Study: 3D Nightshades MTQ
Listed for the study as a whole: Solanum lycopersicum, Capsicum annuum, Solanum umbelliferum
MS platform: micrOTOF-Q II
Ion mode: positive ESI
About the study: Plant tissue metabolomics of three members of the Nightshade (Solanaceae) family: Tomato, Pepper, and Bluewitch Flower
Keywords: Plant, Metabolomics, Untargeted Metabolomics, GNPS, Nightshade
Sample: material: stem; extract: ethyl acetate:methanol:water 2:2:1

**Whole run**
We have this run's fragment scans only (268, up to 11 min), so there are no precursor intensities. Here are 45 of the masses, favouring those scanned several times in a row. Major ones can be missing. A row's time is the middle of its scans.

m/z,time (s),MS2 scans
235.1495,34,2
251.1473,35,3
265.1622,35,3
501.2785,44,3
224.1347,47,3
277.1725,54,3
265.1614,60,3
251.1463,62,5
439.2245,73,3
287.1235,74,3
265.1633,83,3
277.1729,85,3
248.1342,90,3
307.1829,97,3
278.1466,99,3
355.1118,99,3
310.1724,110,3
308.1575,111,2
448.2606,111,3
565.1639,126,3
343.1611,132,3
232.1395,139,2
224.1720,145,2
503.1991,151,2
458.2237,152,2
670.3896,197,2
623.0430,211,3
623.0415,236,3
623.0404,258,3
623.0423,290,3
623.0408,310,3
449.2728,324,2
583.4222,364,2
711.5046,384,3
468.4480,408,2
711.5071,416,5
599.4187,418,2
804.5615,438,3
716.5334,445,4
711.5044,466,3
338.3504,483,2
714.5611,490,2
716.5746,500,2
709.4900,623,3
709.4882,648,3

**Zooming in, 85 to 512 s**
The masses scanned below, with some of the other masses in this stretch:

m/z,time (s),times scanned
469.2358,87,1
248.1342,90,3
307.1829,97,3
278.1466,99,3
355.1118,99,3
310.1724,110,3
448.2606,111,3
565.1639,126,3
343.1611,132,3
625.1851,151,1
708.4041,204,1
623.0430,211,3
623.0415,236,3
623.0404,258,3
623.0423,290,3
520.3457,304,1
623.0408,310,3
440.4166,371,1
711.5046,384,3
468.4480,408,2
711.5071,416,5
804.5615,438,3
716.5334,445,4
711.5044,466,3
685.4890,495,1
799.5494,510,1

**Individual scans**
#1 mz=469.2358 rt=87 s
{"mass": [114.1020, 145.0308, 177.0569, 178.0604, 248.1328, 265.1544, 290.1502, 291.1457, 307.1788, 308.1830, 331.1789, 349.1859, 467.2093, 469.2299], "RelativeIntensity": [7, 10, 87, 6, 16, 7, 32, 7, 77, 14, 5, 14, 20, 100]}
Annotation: Likely formula C21H32N4O8 ([M+H]+, ion C21H33N4O8+). Estimated probability 0.75.
Annotated peaks: m/z 469.2299 precursor | m/z 290.1502 C15H20N3O3+ | m/z 265.1544 C14H21N2O3+ | m/z 114.1020 C5H12N3+

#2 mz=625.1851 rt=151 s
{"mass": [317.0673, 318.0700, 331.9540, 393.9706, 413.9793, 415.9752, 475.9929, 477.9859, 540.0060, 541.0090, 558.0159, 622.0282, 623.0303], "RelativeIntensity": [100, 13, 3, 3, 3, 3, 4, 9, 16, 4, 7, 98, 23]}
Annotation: Composition C28H33O16+; not identified further. Much of the strong signal is not assigned to this ion.

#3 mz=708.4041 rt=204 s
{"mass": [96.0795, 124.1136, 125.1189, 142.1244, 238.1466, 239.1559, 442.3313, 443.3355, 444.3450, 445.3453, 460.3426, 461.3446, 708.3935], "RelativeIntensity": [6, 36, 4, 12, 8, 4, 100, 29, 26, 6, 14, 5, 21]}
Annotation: Best ion formula, uncertain: C37H58NO12+. Estimated probability 0.54.
Annotated peaks: m/z 708.3935 precursor | m/z 460.3426 C28H46NO4+ | m/z 445.3453 C32H45O+ | m/z 444.3450 C28H46NO3+ | m/z 442.3313 C28H44NO3+ | m/z 238.1466 C13H20NO3+ | m/z 142.1244 C8H16NO+ | m/z 124.1136 C8H14N+ | m/z 96.0795 C6H10N+

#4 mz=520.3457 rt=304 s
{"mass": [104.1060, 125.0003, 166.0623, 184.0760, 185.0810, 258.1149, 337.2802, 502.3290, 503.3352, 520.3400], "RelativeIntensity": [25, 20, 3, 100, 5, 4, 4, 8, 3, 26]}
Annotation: Likely formula C26H50NO7P ([M+H]+, ion C26H51NO7P+). Estimated probability 0.98. Likely class: Glycerophospholipids.
Annotated peaks: m/z 520.3400 precursor | m/z 502.3290 C26H49NO6P+ (loss of H2O) | m/z 258.1149 C15H16NO3+ | m/z 184.0760 C12H10NO+ | m/z 125.0003 C2H6O4P+ | m/z 104.1060 C5H14NO+

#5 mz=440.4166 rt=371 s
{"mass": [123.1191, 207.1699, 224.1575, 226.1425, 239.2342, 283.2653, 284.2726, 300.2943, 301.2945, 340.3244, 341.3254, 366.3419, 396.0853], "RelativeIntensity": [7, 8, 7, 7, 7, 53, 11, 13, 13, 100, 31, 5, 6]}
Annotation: Likely formula C27H53NO3 ([M+H]+, ion C27H54NO3+). Estimated probability 0.86.
Candidates for C27H53NO3 [M+H]+, with the chance of each: CCCCCCCCCCCCCCCC(=O)OCCN1C(C)(C)CC(O)CC1(C)C (in silico), p=0.22 | something else, p=0.78
Annotated peaks: m/z 340.3244 C21H42NO2+ | m/z 283.2653 C18H35O2+ | m/z 239.2342 C16H31O+

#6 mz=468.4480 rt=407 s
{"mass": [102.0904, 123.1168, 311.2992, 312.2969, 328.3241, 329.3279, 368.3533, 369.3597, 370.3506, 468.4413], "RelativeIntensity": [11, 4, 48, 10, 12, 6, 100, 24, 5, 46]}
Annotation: Tentatively CCCCCCCCCCCCCCCCCC(=O)OCCN1C(C)(C)CC(O)CC1(C)C or a related isomer (C29H57NO3, [M+H]+). Estimated probability 0.68.
Annotated peaks: m/z 468.4413 precursor | m/z 370.3506 C26H44N+ | m/z 368.3533 C23H46NO2+ | m/z 328.3241 C20H42NO2+ | m/z 102.0904 C5H12NO+

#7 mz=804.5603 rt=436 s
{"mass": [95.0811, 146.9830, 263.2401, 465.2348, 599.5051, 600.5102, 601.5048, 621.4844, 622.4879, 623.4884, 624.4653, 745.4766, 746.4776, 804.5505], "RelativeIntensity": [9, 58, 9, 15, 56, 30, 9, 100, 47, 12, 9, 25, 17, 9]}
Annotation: Likely formula C44H80NO8P ([M+Na]+, ion C44H80NNaO8P+). Estimated probability 0.83. Likely class: Glycerophospholipids. A better scan would help confirm this.
Annotated peaks: m/z 804.5505 precursor | m/z 746.4776 C40H70NNaO8P+ (loss of C4H10) | m/z 745.4766 C41H71NaO8P+ (loss of C3H9N) | m/z 263.2401 C18H31O+

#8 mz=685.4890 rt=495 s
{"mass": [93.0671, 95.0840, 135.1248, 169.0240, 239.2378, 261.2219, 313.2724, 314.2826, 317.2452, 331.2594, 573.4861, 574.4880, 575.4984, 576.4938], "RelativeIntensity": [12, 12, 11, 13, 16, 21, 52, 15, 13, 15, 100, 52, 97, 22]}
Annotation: Tentatively CCC=CCC=CCC=CCCCCCCCC(=O)OC(COC(=O)CCCCCCCCCCCCCCC)COP(=O)(O)OC or a related isomer (C38H69O8P, [M+H]+). Estimated probability 0.57. Likely class: Glycerophospholipids.
Annotated peaks: m/z 331.2594 C22H35O2+ | m/z 317.2452 C21H33O2+ | m/z 313.2724 C19H37O3+ | m/z 261.2219 C18H29O+ | m/z 239.2378 C16H31O+ | m/z 95.0840 C7H11+

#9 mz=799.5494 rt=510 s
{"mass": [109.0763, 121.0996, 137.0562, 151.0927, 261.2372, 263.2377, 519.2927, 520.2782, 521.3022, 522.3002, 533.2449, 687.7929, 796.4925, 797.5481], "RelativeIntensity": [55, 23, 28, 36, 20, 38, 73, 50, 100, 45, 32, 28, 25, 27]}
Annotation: Best ion formula, uncertain: C44H80O10P+.

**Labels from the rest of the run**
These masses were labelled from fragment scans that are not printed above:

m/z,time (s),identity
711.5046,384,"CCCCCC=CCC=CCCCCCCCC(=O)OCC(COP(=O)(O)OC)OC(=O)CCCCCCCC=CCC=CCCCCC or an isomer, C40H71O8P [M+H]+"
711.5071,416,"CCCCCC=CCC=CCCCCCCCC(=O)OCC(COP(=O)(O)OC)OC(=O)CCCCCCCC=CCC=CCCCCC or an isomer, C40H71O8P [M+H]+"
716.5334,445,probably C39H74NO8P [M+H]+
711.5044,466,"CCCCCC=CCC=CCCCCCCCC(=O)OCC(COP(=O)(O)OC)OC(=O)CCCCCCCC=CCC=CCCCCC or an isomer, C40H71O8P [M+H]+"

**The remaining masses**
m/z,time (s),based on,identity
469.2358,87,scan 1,probably C21H32N4O8 [M+H]+
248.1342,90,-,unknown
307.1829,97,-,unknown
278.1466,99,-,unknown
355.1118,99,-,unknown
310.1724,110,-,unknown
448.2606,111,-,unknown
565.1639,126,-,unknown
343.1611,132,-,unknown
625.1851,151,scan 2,probably C28H33O16+ (the spectrum may be mixed)
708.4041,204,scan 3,tentatively C37H58NO12+
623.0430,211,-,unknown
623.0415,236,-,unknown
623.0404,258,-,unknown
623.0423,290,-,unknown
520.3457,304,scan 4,probably C26H50NO7P [M+H]+
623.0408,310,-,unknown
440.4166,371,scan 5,probably C27H53NO3 [M+H]+
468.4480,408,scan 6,"tentatively CCCCCCCCCCCCCCCCCC(=O)OCCN1C(C)(C)CC(O)CC1(C)C or an isomer, C29H57NO3 [M+H]+, usually a lab contaminant"
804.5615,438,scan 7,probably C44H80NO8P [M+Na]+
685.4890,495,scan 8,"tentatively CCC=CCC=CCC=CCCCCCCCC(=O)OC(COC(=O)CCCCCCCCCCCCCCC)COP(=O)(O)OC or an isomer, C38H69O8P [M+H]+"
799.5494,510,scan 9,tentatively C44H80O10P+